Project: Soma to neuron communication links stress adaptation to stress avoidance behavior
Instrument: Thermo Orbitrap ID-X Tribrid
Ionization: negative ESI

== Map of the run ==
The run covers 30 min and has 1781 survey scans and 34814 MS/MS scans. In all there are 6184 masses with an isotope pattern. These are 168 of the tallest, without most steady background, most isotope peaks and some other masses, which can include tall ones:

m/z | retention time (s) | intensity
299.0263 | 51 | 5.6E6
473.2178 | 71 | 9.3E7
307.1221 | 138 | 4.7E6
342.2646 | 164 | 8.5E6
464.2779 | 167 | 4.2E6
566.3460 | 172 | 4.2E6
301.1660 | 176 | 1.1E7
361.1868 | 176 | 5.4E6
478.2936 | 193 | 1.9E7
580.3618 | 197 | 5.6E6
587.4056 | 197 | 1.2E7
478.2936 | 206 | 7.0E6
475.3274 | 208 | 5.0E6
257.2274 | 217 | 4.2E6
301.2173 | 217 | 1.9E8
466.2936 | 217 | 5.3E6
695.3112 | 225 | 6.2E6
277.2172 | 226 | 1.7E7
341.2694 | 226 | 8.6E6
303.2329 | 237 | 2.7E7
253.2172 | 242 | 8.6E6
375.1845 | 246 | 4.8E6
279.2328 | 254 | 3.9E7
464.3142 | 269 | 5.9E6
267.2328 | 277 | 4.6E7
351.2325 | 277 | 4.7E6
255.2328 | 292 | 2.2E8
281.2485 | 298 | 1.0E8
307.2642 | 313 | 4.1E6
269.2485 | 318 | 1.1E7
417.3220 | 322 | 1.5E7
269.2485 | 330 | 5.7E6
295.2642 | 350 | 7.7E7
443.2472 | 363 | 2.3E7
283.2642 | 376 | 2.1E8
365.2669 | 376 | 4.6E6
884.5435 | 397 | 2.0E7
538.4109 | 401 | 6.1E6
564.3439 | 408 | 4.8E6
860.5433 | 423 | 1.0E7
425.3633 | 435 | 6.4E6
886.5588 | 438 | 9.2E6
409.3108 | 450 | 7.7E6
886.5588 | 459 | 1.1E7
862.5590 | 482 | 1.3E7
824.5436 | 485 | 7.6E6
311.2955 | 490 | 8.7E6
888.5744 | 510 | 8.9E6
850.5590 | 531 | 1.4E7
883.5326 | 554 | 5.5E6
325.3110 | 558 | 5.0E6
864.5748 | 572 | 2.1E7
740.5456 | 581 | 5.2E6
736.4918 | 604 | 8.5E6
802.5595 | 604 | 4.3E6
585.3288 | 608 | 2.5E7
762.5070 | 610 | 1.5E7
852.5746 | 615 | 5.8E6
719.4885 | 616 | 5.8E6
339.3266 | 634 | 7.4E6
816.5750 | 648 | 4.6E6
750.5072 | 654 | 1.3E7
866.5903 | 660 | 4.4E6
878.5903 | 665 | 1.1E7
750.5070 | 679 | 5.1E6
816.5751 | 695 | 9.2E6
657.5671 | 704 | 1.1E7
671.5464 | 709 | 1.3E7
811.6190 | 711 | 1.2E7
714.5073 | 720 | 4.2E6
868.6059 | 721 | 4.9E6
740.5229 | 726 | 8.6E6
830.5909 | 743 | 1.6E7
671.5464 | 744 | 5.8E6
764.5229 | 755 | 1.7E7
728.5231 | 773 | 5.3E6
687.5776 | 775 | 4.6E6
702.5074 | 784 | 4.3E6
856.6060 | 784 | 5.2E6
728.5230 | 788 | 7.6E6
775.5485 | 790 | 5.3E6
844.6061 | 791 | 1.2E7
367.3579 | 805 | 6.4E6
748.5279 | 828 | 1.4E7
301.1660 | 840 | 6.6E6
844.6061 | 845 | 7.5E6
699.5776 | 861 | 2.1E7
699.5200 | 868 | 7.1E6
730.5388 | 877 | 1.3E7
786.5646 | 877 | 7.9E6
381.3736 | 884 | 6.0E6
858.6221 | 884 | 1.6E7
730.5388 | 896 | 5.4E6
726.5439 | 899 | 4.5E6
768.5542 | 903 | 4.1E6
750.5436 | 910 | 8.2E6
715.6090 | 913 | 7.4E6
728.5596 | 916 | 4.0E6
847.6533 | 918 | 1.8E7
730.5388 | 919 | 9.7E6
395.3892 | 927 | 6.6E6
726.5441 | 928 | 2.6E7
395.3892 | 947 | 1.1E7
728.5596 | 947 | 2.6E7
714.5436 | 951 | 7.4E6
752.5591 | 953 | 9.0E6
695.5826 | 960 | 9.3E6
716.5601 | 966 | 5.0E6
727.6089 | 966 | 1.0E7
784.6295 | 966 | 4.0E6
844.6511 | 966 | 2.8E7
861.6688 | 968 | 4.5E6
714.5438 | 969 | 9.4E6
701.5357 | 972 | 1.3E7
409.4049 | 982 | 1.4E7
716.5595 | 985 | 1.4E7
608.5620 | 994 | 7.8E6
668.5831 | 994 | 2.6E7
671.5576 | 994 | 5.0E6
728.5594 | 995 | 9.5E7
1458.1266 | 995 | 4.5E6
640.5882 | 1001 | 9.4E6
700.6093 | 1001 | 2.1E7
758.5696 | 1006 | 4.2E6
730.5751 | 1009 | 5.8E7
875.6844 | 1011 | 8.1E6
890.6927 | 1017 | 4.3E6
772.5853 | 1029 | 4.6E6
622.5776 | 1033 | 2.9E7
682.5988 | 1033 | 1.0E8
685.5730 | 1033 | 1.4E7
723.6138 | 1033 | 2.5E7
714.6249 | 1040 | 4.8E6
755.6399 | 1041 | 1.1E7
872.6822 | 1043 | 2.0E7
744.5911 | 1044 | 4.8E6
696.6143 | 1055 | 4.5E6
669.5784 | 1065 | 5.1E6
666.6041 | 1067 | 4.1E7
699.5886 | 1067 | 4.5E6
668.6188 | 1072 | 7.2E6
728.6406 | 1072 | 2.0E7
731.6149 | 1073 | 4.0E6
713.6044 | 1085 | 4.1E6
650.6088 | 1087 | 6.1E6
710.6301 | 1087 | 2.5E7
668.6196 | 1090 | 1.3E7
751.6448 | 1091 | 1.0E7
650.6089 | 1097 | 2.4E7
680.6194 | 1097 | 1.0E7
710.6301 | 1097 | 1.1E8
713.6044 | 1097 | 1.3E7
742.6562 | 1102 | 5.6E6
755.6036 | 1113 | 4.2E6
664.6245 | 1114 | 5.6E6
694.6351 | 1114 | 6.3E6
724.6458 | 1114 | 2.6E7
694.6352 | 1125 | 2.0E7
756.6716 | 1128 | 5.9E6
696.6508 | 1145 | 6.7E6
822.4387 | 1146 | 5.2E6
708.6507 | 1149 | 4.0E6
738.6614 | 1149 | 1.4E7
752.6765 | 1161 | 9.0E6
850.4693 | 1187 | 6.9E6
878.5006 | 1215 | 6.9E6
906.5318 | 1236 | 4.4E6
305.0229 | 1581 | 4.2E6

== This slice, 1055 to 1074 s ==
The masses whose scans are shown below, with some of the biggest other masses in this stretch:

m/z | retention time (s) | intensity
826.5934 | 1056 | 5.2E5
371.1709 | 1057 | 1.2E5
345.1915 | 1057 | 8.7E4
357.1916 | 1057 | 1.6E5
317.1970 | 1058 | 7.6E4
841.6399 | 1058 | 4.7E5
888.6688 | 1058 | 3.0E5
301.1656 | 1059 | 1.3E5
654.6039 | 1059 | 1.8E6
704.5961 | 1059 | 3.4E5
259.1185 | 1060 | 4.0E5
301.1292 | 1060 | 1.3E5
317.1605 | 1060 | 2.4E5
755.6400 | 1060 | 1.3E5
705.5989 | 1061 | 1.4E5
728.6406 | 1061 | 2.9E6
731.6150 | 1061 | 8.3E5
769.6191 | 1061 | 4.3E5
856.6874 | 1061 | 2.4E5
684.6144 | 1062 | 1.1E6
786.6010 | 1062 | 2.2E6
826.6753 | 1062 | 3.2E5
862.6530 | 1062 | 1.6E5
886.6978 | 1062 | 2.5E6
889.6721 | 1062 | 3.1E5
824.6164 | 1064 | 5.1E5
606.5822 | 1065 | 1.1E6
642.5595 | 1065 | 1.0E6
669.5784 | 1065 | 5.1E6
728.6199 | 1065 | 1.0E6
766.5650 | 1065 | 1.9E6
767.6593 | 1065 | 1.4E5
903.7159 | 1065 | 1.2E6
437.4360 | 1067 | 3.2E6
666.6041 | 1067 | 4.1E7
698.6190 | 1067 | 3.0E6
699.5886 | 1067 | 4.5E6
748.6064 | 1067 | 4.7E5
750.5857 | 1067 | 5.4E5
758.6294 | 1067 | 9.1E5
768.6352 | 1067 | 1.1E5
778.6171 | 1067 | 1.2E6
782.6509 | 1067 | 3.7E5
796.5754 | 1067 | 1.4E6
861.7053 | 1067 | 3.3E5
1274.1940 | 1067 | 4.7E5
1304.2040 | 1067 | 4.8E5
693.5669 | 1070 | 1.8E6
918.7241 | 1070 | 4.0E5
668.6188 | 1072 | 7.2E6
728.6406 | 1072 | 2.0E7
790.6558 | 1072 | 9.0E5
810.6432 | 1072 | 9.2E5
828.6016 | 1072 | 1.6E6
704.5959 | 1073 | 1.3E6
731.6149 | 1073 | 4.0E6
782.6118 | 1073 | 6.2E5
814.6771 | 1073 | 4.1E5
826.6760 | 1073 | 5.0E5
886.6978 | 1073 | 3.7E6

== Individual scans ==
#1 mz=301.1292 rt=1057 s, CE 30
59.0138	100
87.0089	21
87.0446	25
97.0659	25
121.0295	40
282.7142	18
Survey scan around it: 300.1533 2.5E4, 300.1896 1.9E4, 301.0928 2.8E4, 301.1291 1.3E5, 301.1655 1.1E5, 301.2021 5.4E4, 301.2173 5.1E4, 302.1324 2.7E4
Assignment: Composition C14H21O7-; not identified further.
Annotated peaks: 121.0295 C7H5O2-; 97.0659 C6H9O-; 87.0446 C4H7O2-; 87.0089 C3H3O3-; 59.0138 C2H3O2-

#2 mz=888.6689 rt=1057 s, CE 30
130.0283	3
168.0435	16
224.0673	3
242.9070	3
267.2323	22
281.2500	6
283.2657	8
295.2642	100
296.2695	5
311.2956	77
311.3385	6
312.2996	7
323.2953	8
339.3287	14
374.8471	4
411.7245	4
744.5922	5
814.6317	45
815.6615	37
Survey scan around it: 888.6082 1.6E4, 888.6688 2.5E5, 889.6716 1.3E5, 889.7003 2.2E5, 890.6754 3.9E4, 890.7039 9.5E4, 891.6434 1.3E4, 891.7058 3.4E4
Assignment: Level 3: PC 19:1_20:0 | C47H92NO8P | [M+CH3COO]-.
Annotated peaks: 814.6317 C46H89NO8P-; 744.5922 C42H83NO7P-; 323.2953 C21H39O2-; 311.2956 C20H39O2-; 295.2642 C19H35O2-; 267.2323 C17H31O2-; 168.0435 C4H11NO4P-

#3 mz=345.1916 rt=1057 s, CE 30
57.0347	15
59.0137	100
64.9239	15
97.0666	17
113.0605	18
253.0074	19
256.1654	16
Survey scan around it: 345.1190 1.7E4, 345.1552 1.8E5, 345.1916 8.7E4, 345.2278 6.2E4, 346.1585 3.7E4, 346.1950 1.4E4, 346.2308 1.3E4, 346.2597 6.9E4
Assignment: Composition C17H29O7-; not identified further.
Annotated peaks: 113.0605 C6H9O2-; 97.0666 C6H9O-; 59.0137 C2H3O2-; 57.0347 C3H5O-

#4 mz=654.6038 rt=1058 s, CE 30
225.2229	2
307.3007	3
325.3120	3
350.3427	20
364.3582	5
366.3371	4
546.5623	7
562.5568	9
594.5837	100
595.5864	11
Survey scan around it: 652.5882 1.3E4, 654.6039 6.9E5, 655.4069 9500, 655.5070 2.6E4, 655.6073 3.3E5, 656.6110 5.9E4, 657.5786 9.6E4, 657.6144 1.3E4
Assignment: Likely formula C38H77NO3 ([M+CH3COO]-, ion C40H80NO5-).
Annotated peaks: 594.5837 C38H76NO3-; 562.5568 C37H72NO2-; 546.5623 C37H72NO-; 364.3582 C24H46NO-; 350.3427 C23H44NO-

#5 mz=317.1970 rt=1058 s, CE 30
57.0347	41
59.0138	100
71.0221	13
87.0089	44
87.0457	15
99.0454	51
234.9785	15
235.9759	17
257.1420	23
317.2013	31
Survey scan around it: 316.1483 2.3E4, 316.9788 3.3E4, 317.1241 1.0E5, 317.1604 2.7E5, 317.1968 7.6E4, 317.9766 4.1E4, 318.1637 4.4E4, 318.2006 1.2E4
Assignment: Composition C16H29O6-; not identified further.
Annotated peaks: 99.0454 C5H7O2-; 87.0457 C4H7O2-; 87.0089 C3H3O3-; 59.0138 C2H3O2-; 57.0347 C3H5O-

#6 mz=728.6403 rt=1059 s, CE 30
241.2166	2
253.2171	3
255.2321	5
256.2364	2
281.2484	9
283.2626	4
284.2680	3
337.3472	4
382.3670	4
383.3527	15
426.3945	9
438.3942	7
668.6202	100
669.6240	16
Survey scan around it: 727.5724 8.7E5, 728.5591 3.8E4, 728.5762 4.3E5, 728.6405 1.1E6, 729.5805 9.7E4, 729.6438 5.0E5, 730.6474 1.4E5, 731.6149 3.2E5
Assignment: Likely formula C41H83NO5 ([M+CH3COO]-, ion C43H86NO7-). Class: Sphingolipids.
Annotated peaks: 668.6202 C41H82NO5-; 438.3942 C27H52NO3-; 426.3945 C26H52NO3-; 383.3527 C24H47O3-; 337.3472 C23H45O-; 281.2484 C18H33O2-; 255.2321 C16H31O2-

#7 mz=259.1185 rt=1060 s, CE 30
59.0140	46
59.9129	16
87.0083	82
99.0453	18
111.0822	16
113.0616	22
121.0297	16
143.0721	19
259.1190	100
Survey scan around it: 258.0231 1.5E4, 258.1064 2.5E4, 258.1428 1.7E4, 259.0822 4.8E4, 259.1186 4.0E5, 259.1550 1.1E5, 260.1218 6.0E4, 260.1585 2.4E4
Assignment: Composition C12H19O6-; not identified further.
Annotated peaks: 259.1190 precursor; 143.0721 C7H11O3-; 121.0297 C7H5O2-; 113.0616 C6H9O2-; 111.0822 C7H11O-; 99.0453 C5H7O2-; 87.0083 C3H3O3-; 59.0140 C2H3O2-

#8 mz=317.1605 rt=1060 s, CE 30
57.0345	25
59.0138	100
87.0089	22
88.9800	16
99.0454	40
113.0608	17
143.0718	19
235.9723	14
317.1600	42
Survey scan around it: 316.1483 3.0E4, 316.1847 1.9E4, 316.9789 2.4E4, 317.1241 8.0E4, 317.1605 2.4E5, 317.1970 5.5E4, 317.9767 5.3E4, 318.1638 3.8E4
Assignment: Composition C15H25O7-; not identified further.
Annotated peaks: 317.1600 precursor; 143.0718 C7H11O3-; 113.0608 C6H9O2-; 99.0454 C5H7O2-; 87.0089 C3H3O3-; 59.0138 C2H3O2-; 57.0345 C3H5O-

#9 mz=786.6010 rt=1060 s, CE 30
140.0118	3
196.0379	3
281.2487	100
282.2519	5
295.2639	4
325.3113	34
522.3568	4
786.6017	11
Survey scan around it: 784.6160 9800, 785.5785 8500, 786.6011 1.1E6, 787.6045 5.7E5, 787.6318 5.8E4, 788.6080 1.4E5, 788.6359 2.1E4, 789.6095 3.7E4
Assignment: phosphatidylethanolamine; PE 18:1_21:0; C44H86NO8P; [M-H]-.
Annotated peaks: 786.6017 precursor; 522.3568 C26H53NO7P-; 325.3113 C21H41O2-; 295.2639 C19H35O2-; 281.2487 C18H33O2-

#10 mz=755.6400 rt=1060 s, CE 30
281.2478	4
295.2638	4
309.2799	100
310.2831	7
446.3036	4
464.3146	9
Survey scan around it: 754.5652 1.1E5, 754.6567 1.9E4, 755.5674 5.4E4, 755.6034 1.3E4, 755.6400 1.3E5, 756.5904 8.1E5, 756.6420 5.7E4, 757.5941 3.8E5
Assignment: Formula only (level 4): ion C45H87O8-; adduct uncertain.
Annotated peaks: 309.2799 C20H37O2-; 295.2638 C19H35O2-

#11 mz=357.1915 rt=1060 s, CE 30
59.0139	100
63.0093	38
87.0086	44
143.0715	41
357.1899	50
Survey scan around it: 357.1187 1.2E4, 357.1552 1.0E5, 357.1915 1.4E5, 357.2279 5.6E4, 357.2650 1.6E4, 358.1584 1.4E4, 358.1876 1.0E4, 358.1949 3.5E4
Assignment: Composition C18H29O7-; not identified further.
Annotated peaks: 357.1899 precursor; 143.0715 C7H11O3-; 87.0086 C3H3O3-; 63.0093 CH3O3-; 59.0139 C2H3O2-

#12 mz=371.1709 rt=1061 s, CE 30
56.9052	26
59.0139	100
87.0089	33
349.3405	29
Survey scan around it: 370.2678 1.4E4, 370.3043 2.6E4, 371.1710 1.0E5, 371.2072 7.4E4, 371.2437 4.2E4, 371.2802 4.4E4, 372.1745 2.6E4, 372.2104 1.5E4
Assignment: Composition C18H27O8-; not identified further.
Annotated peaks: 87.0089 C3H3O3-; 59.0139 C2H3O2-

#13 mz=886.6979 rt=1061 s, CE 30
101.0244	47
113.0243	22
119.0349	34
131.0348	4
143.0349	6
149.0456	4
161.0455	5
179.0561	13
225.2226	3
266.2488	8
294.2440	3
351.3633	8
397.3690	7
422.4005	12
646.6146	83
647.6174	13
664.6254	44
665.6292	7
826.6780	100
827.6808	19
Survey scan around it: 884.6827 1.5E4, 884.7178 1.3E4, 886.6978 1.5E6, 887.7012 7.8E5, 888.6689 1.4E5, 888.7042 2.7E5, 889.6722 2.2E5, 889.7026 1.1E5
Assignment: Likely formula C48H93NO9 ([M+CH3COO]-, ion C50H96NO11-). Class: Sphingolipids.
Annotated peaks: 826.6780 C48H92NO9-; 664.6254 C42H82NO4-; 646.6146 C42H80NO3-; 422.4005 C27H52NO2-; 397.3690 C25H49O3-; 351.3633 C24H47O-; 266.2488 C17H32NO-; 179.0561 C6H11O6-; 161.0455 C6H9O5-; 143.0349 C6H7O4-; 119.0349 C4H7O4-; 113.0243 C5H5O3-; 101.0244 C4H5O3-

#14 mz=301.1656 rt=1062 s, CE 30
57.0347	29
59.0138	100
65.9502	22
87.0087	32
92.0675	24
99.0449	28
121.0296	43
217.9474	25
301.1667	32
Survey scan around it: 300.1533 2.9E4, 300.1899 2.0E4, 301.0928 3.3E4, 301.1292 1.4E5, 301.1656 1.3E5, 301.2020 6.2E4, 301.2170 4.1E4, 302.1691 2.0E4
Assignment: Composition C15H25O6-; not identified further.
Annotated peaks: 301.1667 precursor; 121.0296 C7H5O2-; 99.0449 C5H7O2-; 87.0087 C3H3O3-; 59.0138 C2H3O2-; 57.0347 C3H5O-

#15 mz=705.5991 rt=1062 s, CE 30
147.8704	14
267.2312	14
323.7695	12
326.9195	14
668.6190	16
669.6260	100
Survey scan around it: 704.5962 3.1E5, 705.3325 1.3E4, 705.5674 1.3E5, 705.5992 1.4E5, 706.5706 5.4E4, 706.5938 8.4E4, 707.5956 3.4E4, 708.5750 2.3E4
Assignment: Probably Cer 41:0;O4, C41H83NO5, as [M+Cl]-. What was isolated is the M+1 isotope of that ion.

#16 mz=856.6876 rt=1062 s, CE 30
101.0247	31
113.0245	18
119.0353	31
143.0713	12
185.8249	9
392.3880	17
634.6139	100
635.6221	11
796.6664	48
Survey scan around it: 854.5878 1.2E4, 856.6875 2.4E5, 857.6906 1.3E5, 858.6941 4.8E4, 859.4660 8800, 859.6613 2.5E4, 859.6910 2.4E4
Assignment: Likely formula C47H91NO8 ([M+CH3COO]-, ion C49H94NO10-). Class: Sphingolipids.
Annotated peaks: 796.6664 C47H90NO8-; 634.6139 C41H80NO3-; 143.0713 C7H11O3-; 119.0353 C4H7O4-; 113.0245 C5H5O3-; 101.0247 C4H5O3-

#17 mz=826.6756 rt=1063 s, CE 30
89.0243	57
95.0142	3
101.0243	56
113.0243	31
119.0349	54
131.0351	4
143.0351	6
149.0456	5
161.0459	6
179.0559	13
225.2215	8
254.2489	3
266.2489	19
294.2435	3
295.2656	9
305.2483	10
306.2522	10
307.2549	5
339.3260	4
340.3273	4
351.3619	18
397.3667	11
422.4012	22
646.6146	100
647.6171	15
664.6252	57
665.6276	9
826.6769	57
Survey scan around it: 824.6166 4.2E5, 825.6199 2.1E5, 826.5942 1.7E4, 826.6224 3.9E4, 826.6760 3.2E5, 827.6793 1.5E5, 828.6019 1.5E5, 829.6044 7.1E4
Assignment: Comes out with scan 13, and together they fit one molecule, C48H93NO9, as [M+CH3COO]- there and [M-H]- here. The ion is then C48H92NO9-.
Annotated peaks: 826.6769 precursor; 664.6252 C42H82NO4-; 646.6146 C42H80NO3-; 422.4012 C27H52NO2-; 339.3260 C22H43O2-; 305.2483 C20H33O2-; 266.2489 C17H32NO-; 225.2215 C15H29O-; 179.0559 C6H11O6-; 161.0459 C6H9O5-; 149.0456 C5H9O5-; 143.0351 C6H7O4-; 131.0351 C5H7O4-; 119.0349 C4H7O4-; 113.0243 C5H5O3-; 101.0243 C4H5O3-; 89.0243 C3H5O3-

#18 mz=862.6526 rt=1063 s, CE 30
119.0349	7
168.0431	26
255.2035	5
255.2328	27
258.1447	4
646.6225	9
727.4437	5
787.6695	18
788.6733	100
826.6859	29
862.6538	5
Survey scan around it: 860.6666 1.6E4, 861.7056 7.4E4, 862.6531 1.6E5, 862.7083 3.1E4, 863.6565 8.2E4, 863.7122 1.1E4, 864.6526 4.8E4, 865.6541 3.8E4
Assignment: Elutes with scan 13, and together they fit one molecule, C48H93NO9, as [M+CH3COO]- there and [M+Cl]- here. Lipid HexCer 42:1;O3 (C48H93NO9, [M+Cl]-); chains and positions are not fixed. This ion alone may not settle the call.
Annotated peaks: 862.6538 precursor; 255.2328 C16H31O2-; 168.0431 C5H11ClNO3-; 119.0349 C4H7O4-

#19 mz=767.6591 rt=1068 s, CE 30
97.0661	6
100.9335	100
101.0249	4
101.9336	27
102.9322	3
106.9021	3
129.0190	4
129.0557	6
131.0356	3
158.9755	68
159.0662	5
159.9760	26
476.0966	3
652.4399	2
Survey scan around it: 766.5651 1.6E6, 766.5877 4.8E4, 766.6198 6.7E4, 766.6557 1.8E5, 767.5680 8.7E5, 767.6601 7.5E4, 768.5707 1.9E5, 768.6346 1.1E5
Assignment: Unknown. The spectrum may be mixed.

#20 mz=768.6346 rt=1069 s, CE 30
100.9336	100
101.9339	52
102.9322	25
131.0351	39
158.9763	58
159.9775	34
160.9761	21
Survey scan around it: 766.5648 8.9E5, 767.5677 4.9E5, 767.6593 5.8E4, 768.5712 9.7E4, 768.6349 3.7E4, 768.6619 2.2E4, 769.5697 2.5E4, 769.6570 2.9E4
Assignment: Tentative composition C45H86NO8-. This ion alone may not settle the call. Some main peaks are unassigned, so the spectrum may be mixed. The spectrum may be mixed.

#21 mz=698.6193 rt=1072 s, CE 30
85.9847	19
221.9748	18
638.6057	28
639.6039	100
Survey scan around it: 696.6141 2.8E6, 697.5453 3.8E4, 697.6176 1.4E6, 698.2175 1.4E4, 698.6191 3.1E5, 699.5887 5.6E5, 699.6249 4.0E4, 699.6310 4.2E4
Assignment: Reads as inorganic or metal-containing ion.

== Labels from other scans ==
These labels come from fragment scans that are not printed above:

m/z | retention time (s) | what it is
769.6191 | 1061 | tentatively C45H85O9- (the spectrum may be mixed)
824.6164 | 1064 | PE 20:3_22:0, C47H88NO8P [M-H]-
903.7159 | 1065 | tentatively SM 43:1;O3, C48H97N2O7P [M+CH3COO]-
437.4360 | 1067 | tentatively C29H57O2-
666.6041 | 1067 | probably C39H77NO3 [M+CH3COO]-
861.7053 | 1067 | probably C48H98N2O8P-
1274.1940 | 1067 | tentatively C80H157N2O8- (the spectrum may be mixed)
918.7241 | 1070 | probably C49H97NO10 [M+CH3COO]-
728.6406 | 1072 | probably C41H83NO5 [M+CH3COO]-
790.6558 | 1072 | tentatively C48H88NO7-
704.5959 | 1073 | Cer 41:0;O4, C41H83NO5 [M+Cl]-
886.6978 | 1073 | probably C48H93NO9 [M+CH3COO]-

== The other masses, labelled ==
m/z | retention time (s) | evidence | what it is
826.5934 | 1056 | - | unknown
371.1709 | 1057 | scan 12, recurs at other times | C18H27O8- (perhaps background, or a peak's tail)
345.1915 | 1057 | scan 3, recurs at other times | C17H29O7- (perhaps background, or a peak's tail)
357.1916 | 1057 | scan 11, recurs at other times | C18H29O7- (perhaps background, or a peak's tail)
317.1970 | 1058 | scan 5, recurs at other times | C16H29O6- (perhaps background, or a peak's tail)
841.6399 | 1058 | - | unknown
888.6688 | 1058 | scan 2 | PC 19:1_20:0, C47H92NO8P [M+CH3COO]-
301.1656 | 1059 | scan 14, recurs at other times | C15H25O6- (perhaps background, or a peak's tail)
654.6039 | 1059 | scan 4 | probably C38H77NO3 [M+CH3COO]-
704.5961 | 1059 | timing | probably [M+Cl]- of the molecule that gives 728.6406 (C41H83NO5)
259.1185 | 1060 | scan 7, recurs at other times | C12H19O6- (perhaps background, or a peak's tail)
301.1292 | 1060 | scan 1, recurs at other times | C14H21O7- (perhaps background, or a peak's tail)
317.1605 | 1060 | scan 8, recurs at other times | C15H25O7- (perhaps background, or a peak's tail)
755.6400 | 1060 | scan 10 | C45H87O8-
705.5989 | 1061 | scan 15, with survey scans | probably an isotope peak of 704.5961
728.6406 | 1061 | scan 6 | probably C41H83NO5 [M+CH3COO]-
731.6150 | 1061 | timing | probably [M+NO3]- of the molecule that gives 728.6406 (C41H83NO5)
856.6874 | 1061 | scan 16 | probably C47H91NO8 [M+CH3COO]-
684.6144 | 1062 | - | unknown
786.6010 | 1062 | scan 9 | PE 18:1_21:0, C44H86NO8P [M-H]-
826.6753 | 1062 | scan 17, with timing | probably [M-H]- of the molecule that gives 862.6530 (likely HexCer 42:1;O3)
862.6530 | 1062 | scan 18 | likely HexCer 42:1;O3, C48H93NO9 [M+Cl]-
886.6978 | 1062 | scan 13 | probably C48H93NO9 [M+CH3COO]-
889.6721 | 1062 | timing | probably [M+NO3]- of the molecule that gives 862.6530 (likely HexCer 42:1;O3)
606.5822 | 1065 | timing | probably [M-H]- of the molecule that gives 666.6041 (C39H77NO3)
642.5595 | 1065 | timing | probably [M+Cl]- of the molecule that gives 666.6041 (C39H77NO3)
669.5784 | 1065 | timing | probably [M+NO3]- of the molecule that gives 666.6041 (C39H77NO3)
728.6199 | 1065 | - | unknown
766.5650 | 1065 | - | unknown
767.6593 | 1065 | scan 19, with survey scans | probably an isotope peak of 766.6558
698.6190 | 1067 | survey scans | probably an isotope peak of 696.6142
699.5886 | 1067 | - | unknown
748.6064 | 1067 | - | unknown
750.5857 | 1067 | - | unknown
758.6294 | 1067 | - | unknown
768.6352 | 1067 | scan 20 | tentatively C45H86NO8- (the spectrum may be mixed)
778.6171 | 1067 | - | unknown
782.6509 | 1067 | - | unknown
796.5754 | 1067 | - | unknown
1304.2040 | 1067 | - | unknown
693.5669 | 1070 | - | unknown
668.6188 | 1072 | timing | probably [M-H]- of the molecule that gives 704.5959 (Cer 41:0;O4)
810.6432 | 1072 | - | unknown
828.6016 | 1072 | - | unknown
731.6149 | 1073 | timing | probably [M+NO3]- of the molecule that gives 704.5959 (Cer 41:0;O4)
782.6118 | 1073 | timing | probably [M+CF3COO]- of the molecule that gives 704.5959 (Cer 41:0;O4)
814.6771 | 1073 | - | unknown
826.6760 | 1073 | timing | probably [M-H]- of the molecule that gives 886.6978 (C48H93NO9)

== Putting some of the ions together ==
- At 1061 s, 3 masses probably come from one molecule, C41H83NO5: 728.6406 [M+CH3COO]-, 704.5961 [M+Cl]- and 731.6150 [M+NO3]-.
- At 1062 s, 3 masses probably come from one molecule, likely HexCer 42:1;O3 (C48H93NO9): 862.6530 [M+Cl]-, 826.6753 [M-H]- and 889.6721 [M+NO3]-.
- At 1067 s, 4 masses probably come from one molecule, C39H77NO3: 666.6041 [M+CH3COO]-, 606.5822 [M-H]-, 642.5595 [M+Cl]- and 669.5784 [M+NO3]-.
- At 1073 s, 4 masses probably come from one molecule, Cer 41:0;O4 (C41H83NO5): 704.5959 [M+Cl]-, 668.6188 [M-H]-, 731.6149 [M+NO3]- and 782.6118 [M+CF3COO]-.
- At 1073 s, 2 masses probably come from one molecule, C48H93NO9: 886.6978 [M+CH3COO]- and 826.6760 [M-H]-.